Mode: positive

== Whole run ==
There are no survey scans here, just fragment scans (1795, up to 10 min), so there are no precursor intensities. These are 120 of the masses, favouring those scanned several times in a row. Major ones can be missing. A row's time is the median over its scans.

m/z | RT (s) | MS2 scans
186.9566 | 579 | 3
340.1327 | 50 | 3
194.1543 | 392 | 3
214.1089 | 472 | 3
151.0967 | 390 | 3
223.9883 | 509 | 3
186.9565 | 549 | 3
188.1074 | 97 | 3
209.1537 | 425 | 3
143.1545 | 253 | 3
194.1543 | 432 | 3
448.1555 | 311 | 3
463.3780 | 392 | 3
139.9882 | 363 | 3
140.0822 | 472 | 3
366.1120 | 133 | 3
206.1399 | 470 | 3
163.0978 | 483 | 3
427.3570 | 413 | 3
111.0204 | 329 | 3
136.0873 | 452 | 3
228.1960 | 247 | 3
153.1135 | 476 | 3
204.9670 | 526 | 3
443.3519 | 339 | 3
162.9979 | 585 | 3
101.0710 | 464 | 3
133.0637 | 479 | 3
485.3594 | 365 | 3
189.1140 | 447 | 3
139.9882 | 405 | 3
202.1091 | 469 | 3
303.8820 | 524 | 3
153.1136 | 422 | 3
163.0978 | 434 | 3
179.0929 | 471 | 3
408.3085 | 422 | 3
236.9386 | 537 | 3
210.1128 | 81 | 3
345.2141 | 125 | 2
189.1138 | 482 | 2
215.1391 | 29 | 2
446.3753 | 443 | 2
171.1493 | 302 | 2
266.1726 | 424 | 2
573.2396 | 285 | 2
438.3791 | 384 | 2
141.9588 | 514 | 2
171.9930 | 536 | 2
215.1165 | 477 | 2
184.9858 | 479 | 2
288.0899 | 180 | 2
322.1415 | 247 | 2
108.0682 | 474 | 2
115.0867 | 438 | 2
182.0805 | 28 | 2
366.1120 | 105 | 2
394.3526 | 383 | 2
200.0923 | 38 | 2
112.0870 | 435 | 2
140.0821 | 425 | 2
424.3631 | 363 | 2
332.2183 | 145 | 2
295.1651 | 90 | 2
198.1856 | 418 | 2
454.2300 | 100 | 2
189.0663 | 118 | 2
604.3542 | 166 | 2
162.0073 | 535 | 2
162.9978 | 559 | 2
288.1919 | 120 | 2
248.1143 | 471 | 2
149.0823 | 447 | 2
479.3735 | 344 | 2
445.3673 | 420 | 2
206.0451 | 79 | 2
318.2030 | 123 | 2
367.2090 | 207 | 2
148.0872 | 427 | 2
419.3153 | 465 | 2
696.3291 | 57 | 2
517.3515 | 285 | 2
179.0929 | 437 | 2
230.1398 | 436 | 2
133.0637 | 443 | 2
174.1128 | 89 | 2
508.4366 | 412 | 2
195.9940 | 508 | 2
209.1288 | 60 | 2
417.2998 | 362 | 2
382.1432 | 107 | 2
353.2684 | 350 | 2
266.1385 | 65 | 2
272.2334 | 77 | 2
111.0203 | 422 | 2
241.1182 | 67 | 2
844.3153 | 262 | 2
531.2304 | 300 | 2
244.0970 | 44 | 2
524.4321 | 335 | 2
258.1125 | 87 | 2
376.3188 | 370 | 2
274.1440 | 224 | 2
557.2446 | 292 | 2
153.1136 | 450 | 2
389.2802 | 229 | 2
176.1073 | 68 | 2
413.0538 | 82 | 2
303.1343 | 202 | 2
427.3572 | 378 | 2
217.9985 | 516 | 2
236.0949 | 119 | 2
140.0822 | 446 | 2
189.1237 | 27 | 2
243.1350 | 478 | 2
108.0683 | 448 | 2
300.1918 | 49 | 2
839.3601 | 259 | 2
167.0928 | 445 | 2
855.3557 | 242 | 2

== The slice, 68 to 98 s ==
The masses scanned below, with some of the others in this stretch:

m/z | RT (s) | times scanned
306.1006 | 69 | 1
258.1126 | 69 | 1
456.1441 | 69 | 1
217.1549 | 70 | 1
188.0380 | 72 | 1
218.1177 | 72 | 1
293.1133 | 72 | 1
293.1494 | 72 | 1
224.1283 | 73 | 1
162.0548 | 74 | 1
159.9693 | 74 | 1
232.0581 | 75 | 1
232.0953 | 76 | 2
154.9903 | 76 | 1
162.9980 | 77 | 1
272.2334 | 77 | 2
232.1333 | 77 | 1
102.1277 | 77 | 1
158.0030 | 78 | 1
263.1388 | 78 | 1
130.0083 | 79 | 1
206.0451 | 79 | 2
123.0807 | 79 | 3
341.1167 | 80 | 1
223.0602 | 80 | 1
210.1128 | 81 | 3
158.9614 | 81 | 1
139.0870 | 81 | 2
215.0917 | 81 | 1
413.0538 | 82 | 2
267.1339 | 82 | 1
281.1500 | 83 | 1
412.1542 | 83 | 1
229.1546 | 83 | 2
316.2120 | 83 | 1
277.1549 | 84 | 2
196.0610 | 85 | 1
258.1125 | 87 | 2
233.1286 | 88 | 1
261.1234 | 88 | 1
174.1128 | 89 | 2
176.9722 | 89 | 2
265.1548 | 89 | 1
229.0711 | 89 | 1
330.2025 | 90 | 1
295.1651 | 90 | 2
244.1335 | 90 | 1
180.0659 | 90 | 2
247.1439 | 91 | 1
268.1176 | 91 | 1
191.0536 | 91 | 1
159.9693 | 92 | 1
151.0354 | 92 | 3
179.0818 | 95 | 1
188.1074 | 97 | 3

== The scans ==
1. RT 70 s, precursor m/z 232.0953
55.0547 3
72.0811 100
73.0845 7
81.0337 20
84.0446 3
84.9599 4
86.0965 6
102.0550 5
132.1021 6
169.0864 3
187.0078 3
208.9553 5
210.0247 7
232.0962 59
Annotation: Low-mass fragments fit 86.0965 C5H12N+, 81.0337 C5H5O+, 72.0811 C4H10N+. No confident formula. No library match.

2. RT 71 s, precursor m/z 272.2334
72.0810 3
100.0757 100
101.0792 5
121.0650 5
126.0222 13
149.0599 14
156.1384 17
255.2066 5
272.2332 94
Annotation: C14H30N3O2+; most likely C14H29N3O2 as [M+H]+. No structure assigned.
Peak formulas, by exact mass:
100.0757 C5H10NO+ loss of C9H20N2O
121.0650 C8H9O+
149.0599 C9H9O2+
156.1384 C9H18NO+ loss of C5H12N2O
255.2066 C14H27N2O2+ loss of NH3
272.2332 C14H30N3O2+ (precursor)

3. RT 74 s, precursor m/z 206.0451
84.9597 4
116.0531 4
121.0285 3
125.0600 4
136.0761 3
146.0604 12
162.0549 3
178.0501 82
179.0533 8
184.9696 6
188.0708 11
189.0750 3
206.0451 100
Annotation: Likely xanthurenic acid, O=C(O)c1cc(O)c2cccc(O)c2n1 (C10H7NO4, [M+H]+). Likely class: Quinolines and derivatives.
Chance of each structure for C10H7NO4 [M+H]+:
xanthurenic acid, O=C(O)c1cc(O)c2cccc(O)c2n1: 0.72
none of these: 0.28
Peak formulas, by exact mass:
178.0501 C9H8NO3+ loss of CO
206.0451 C10H8NO4+ (precursor)

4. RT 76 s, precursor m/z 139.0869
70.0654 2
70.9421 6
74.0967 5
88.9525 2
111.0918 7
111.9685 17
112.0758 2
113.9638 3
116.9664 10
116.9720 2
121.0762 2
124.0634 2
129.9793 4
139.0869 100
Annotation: Tentative composition C7H11N2O+. The call may need more than this one scan.

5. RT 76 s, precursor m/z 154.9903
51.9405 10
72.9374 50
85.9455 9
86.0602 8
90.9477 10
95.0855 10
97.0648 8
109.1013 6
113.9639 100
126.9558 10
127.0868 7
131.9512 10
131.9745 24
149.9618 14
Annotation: Reads as inorganic or metal-containing ion.

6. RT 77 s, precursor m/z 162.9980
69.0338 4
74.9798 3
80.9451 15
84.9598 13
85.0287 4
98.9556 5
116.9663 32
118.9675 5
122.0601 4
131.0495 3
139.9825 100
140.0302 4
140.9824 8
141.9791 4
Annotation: Reads as inorganic or metal-containing ion.

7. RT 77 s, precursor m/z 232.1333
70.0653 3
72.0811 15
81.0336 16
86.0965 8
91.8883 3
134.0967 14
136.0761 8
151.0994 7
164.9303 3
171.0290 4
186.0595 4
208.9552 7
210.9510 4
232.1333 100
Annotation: C14H18NO2+; most likely C14H17NO2 as [M+H]+. No structure assigned.
Peak formulas, by exact mass:
70.0653 C4H8N+ loss of C10H10O2
72.0811 C4H10N+ loss of C10H8O2
81.0336 C5H5O+ loss of C9H13NO
86.0965 C5H12N+ loss of C9H6O2
134.0967 C9H12N+ loss of C5H6O2
136.0761 C8H10NO+ loss of C6H8O
151.0994 C9H13NO+•
232.1333 C14H18NO2+ (precursor)

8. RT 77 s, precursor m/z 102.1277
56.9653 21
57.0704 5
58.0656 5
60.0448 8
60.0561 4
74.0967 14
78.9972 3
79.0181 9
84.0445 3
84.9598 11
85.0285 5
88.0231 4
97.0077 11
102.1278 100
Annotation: C6H16N+; most likely C6H15N as [M+H]+. No structure assigned.

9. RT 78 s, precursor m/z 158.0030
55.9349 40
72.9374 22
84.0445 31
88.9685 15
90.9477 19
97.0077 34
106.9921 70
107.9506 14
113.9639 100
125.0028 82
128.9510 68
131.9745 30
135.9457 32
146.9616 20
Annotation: Reads as inorganic or metal-containing ion. This scan alone may not settle the call.

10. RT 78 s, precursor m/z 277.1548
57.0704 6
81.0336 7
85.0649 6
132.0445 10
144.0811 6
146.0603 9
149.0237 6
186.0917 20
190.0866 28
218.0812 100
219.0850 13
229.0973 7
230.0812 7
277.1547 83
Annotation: Tentative composition C15H21N2O3+.
Peak formulas, by exact mass:
57.0704 C4H9+
81.0336 C5H5O+ loss of C10H16N2O2
85.0649 C5H9O+ loss of C10H12N2O2
132.0445 C8H6NO+ loss of C7H15NO2
144.0811 C10H10N+ loss of C5H11NO3
146.0603 C9H8NO+ loss of C6H13NO2
149.0237 C8H5O3+ loss of C7H16N2
186.0917 C12H12NO+ loss of C3H9NO2
190.0866 C11H12NO2+ loss of C4H9NO
218.0812 C12H12NO3+ loss of C3H9N
229.0973 C13H13N2O2+
277.1547 C15H21N2O3+ (precursor)

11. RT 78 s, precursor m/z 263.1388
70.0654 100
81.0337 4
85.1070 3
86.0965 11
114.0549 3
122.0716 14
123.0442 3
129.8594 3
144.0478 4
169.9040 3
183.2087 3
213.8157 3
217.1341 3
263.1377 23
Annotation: Tentatively Prolylyphenylalanine, O=C(O)C(Cc1ccccc1)NC(=O)C1CCCN1 or a related isomer (C14H18N2O3, [M+H]+). Likely class: Carboxylic acids and derivatives.
Peak formulas, by exact mass:
70.0654 C4H8N+ loss of C10H11NO3
86.0965 C5H12N+ loss of C9H7NO3
263.1377 C14H19N2O3+ (precursor)

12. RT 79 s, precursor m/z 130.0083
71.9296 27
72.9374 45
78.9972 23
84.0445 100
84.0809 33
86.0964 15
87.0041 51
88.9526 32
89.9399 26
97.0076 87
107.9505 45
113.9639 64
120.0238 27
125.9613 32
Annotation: No confident formula. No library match.

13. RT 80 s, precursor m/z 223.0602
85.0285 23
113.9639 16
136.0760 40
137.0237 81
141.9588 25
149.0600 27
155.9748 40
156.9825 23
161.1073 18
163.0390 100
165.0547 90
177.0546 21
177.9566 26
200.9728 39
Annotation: Ion formula C11H11O5+; adduct and structure open.
Peak formulas, by exact mass:
85.0285 C4H5O2+ loss of C7H6O3
137.0237 C7H5O3+ loss of C4H6O2
149.0600 C9H9O2+ loss of C2H2O3
163.0390 C9H7O3+ loss of C2H4O2
165.0547 C9H9O3+ loss of C2H2O2
177.0546 C10H9O3+ loss of CH2O2

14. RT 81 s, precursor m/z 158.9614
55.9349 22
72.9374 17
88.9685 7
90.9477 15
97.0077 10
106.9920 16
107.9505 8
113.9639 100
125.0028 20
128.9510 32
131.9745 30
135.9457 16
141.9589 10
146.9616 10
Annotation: Reads as salt cluster ion.

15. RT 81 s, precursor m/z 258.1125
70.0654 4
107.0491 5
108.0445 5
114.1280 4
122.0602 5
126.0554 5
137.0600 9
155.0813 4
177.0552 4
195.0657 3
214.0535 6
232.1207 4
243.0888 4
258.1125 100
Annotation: C15H16NO3+; most likely C15H15NO3 as [M+H]+. No structure assigned.
Peak formulas, by exact mass:
70.0654 C4H8N+ loss of C11H8O3
107.0491 C7H7O+ loss of C8H9NO2
108.0445 C6H6NO+ loss of C9H10O2
122.0602 C7H8NO+ loss of C8H8O2
126.0554 C6H8NO2+ loss of C9H8O
137.0600 C8H9O2+ loss of C7H7NO
177.0552 C10H9O3+ loss of C5H7N
243.0888 C14H13NO3+•
258.1125 C15H16NO3+ (precursor)

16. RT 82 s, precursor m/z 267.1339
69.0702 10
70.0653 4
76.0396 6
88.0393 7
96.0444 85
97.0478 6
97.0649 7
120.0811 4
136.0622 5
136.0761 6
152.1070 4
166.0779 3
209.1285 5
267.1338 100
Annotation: C13H19N2O4+; most likely C13H18N2O4 as [M+H]+. No structure assigned. Likely class: Carboxylic acids and derivatives.
Peak formulas, by exact mass:
69.0702 C5H9+ loss of C8H10N2O4
70.0653 C4H8N+ loss of C9H11NO4
76.0396 C2H6NO2+ loss of C11H13NO2
88.0393 C3H6NO2+ loss of C10H13NO2
96.0444 C5H6NO+ loss of C8H13NO3
97.0649 C6H9O+ loss of C7H10N2O3
120.0811 C8H10N+ loss of C5H9NO4
136.0761 C8H10NO+ loss of C5H9NO3
152.1070 C9H14NO+ loss of C4H5NO3
209.1285 C11H17N2O2+ loss of C2H2O2
267.1338 C13H19N2O4+ (precursor)

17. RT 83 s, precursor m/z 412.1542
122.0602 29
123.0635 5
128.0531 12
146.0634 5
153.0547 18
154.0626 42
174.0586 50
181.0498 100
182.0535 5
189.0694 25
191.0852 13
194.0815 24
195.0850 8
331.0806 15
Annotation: Low-mass fragments fit 153.0547 C8H9O3+, 122.0602 C7H8NO+. Ranked ion formulas (unconfirmed): C18H26N3O6S+, score 0.17. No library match.

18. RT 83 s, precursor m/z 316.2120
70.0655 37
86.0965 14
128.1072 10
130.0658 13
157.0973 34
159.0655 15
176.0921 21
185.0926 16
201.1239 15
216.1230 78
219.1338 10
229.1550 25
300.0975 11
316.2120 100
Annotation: Tentative composition C16H30NO5+.
Chance of each structure for C16H29NO5 [M+H]+:
COC(=O)CCC(=O)OCCN1C(C)(C)CC(O)CC1(C)C: 0.32
C=C(CC(=O)OC)OOCCN1C(C)(C)CC(O)CC1(C)C: 0.18
COC(=O)CCC(=O)OCCN1C(C)(C)CCC(O)C1(C)C: 0.03
CC1(C)CC(O)CC(C)(C)N1CCOC(=O)CCCC(=O)O (in silico): 0.03
none of these: 0.44
Peak formulas, by exact mass:
70.0655 C4H8N+
86.0965 C5H12N+
128.1072 C7H14NO+ loss of C9H16O4
130.0658 C9H8N+
159.0655 C7H11O4+ loss of C9H19NO
176.0921 C7H14NO4+ loss of C9H16O
216.1230 C10H18NO4+ loss of C6H12O
316.2120 C16H30NO5+ (precursor)

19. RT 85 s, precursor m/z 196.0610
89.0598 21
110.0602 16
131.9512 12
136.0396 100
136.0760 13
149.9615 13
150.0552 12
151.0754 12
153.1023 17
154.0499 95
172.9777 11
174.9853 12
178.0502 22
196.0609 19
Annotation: C9H10NO4+; most likely C9H9NO4 as [M+H]+. No structure assigned.
Peak formulas, by exact mass:
110.0602 C6H8NO+ loss of C3H2O3
136.0396 C7H6NO2+ loss of C2H4O2
150.0552 C8H8NO2+ loss of CH2O2
154.0499 C7H8NO3+ loss of C2H2O
178.0502 C9H8NO3+ loss of H2O
196.0609 C9H10NO4+ (precursor)

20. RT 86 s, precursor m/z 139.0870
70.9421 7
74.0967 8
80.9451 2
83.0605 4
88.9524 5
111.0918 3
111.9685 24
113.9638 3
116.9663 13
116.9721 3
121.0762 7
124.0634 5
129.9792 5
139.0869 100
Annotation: Tentative composition C7H11N2O+. This scan alone may not settle the call.

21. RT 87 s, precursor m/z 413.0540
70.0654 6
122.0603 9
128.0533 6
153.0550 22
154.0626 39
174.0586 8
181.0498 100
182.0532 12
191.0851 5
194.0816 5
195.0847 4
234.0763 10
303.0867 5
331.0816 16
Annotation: Low-mass fragments fit 153.0550 C8H9O3+, 122.0603 C7H8NO+, 70.0654 C4H8N+. No confident formula. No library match.

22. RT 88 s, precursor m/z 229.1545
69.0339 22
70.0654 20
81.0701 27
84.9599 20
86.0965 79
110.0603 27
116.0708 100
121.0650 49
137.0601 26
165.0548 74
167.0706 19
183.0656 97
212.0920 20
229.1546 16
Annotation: Tentative composition C11H21N2O3+. Likely class: Carboxylic acids and derivatives.
Chance of each structure for C11H20N2O3 [M+H]+:
H-Ile-Pro-OH, CCC(C)C(N)C(=O)N1CCCC1C(=O)O: 0.21
Leucylproline, CC(C)CC(N)C(=O)N1CCCC1C(=O)O: 0.04
none of these: 0.75
Peak formulas, by exact mass:
69.0339 C4H5O+ loss of C7H16N2O2
70.0654 C4H8N+ loss of C7H13NO3
81.0701 C6H9+ loss of C5H12N2O3
86.0965 C5H12N+ loss of C6H9NO3
110.0603 C6H8NO+ loss of C5H13NO2
116.0708 C5H10NO2+ loss of C6H11NO
121.0650 C8H9O+
137.0601 C8H9O2+
229.1546 C11H21N2O3+ (precursor)

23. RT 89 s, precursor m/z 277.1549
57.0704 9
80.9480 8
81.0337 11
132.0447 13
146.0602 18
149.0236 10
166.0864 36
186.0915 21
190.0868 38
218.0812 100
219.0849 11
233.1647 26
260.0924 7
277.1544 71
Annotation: Tentative composition C15H21N2O3+.
Chance of each structure for C15H20N2O3 [M+H]+:
COc1ccc(OC)c2c1cc(C(=O)NC(C)C)n2C: 0.14
none of these: 0.86
Peak formulas, by exact mass:
57.0704 C4H9+
81.0337 C5H5O+ loss of C10H16N2O2
132.0447 C8H6NO+ loss of C7H15NO2
146.0602 C9H8NO+ loss of C6H13NO2
149.0236 C8H5O3+ loss of C7H16N2
166.0864 C9H12NO2+ loss of C6H9NO
186.0915 C12H12NO+ loss of C3H9NO2
190.0868 C11H12NO2+ loss of C4H9NO
218.0812 C12H12NO3+ loss of C3H9N
233.1647 C14H21N2O+ loss of CO2
277.1544 C15H21N2O3+ (precursor)

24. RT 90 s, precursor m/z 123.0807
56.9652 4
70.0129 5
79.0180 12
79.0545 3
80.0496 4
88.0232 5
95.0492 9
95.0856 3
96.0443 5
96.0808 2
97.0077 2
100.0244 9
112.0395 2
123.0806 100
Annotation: C8H11O+; most likely C8H10O as [M+H]+. No structure assigned.

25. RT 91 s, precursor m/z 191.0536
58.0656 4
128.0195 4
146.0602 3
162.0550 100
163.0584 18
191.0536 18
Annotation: C10H8NO3+; most likely C10H7NO3 as [M+H]+. No structure assigned. Likely class: Quinolines and derivatives. The selected precursor is its M+1 isotope peak.

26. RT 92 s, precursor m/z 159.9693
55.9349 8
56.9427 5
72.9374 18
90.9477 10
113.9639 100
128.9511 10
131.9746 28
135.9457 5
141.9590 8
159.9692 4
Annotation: Reads as inorganic or metal-containing ion.

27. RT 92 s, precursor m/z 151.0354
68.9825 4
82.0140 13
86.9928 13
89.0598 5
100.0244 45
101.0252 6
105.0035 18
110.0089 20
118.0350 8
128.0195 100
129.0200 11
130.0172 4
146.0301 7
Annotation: Reads as magnesium adduct ion (MgC5H7N2O2+).

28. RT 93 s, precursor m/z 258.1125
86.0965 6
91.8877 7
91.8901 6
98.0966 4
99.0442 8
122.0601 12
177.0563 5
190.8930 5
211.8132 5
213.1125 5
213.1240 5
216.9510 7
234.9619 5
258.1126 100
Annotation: C15H16NO3+; most likely C15H15NO3 as [M+H]+. No structure assigned.

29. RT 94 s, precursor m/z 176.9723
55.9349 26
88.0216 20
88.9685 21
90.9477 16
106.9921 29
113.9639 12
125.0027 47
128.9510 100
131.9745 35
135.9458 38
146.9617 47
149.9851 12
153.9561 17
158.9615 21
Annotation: Reads as inorganic or metal-containing ion.

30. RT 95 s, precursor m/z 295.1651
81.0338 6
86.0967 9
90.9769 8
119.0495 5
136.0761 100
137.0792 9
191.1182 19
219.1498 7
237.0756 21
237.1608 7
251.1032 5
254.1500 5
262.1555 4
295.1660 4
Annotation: [M+H]+ of C15H22N2O4; probably H-Tyr-Ile-OH, CCC(C)C(NC(=O)C(N)Cc1ccc(O)cc1)C(=O)O or a near isomer. Likely class: Carboxylic acids and derivatives.
Peak formulas, by exact mass:
81.0338 C5H5O+
86.0967 C5H12N+
119.0495 C8H7O+ loss of C7H16N2O3
136.0761 C8H10NO+ loss of C7H13NO3
191.1182 C11H15N2O+ loss of C4H8O3
219.1498 C13H19N2O+ loss of C2H4O3
237.1608 C13H21N2O2+ loss of C2H2O2
251.1032 C12H15N2O4+ loss of C3H8
295.1660 C15H23N2O4+ (precursor)

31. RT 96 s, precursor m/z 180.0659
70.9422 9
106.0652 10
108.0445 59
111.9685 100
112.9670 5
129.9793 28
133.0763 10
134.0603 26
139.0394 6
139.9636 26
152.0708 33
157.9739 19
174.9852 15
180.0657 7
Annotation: Reads as calcium adduct ion (CaC4H13N4Na+).

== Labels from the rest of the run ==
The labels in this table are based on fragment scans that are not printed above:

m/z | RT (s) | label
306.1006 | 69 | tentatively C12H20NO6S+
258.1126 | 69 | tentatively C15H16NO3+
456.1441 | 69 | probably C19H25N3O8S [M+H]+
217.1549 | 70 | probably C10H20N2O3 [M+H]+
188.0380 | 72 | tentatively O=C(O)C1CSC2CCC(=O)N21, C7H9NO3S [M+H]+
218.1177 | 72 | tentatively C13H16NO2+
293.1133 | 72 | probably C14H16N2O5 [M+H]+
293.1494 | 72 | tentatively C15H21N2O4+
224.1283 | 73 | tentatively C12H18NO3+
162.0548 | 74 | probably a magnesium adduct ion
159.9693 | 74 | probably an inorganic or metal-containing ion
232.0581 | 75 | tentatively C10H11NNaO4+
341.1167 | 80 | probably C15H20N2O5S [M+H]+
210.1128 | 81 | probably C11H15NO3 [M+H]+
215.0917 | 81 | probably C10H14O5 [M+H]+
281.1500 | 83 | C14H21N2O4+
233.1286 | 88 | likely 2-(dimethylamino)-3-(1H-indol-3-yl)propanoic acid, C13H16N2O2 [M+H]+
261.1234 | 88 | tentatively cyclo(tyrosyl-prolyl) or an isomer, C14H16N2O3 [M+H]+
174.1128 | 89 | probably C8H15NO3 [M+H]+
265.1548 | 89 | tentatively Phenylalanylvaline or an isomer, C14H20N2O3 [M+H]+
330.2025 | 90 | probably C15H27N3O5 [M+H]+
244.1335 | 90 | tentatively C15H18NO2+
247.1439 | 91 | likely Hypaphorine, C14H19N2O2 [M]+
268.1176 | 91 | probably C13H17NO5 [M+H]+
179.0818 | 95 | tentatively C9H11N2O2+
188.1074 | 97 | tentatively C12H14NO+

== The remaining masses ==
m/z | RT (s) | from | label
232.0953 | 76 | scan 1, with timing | probably [M+Na]+ of the molecule that gives 210.1128 (C11H15NO3)
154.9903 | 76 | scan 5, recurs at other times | probably an inorganic or metal-containing ion (perhaps background, or a peak's tail)
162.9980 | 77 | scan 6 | probably an inorganic or metal-containing ion
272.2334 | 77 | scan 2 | probably C14H29N3O2 [M+H]+
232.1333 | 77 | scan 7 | probably C14H17NO2 [M+H]+
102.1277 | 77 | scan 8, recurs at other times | probably C6H15N [M+H]+ (perhaps background, or a peak's tail)
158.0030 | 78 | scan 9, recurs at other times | probably an inorganic or metal-containing ion (perhaps background, or a peak's tail)
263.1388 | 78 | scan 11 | tentatively Prolylyphenylalanine or an isomer, C14H18N2O3 [M+H]+
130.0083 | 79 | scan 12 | unknown
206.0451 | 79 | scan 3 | likely xanthurenic acid, C10H7NO4 [M+H]+
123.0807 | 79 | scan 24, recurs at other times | probably C8H10O [M+H]+ (perhaps background, or a peak's tail)
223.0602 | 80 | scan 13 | C11H11O5+
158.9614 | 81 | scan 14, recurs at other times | probably a salt cluster ion (perhaps background, or a peak's tail)
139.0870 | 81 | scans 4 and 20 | tentatively C7H11N2O+
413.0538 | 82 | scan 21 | unknown
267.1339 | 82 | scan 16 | probably C13H18N2O4 [M+H]+
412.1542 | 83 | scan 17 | unknown
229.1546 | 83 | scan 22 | tentatively C11H21N2O3+
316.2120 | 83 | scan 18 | tentatively C16H30NO5+
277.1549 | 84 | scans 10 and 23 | tentatively C15H21N2O3+
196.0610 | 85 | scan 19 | probably C9H9NO4 [M+H]+
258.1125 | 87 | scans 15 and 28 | probably C15H15NO3 [M+H]+
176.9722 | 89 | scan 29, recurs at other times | probably an inorganic or metal-containing ion (perhaps background, or a peak's tail)
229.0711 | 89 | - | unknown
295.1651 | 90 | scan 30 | likely H-Tyr-Ile-OH or an isomer, C15H22N2O4 [M+H]+
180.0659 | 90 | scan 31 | probably a calcium adduct ion
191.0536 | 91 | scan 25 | perhaps an isotope peak of C10H8NO3+
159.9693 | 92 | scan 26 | probably an inorganic or metal-containing ion
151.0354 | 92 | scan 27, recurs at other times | probably a magnesium adduct ion (perhaps background, or a peak's tail)

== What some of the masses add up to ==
- At 81 s, 2 masses probably come from one molecule, C11H15NO3: 210.1128 [M+H]+ and 232.0953 [M+Na]+.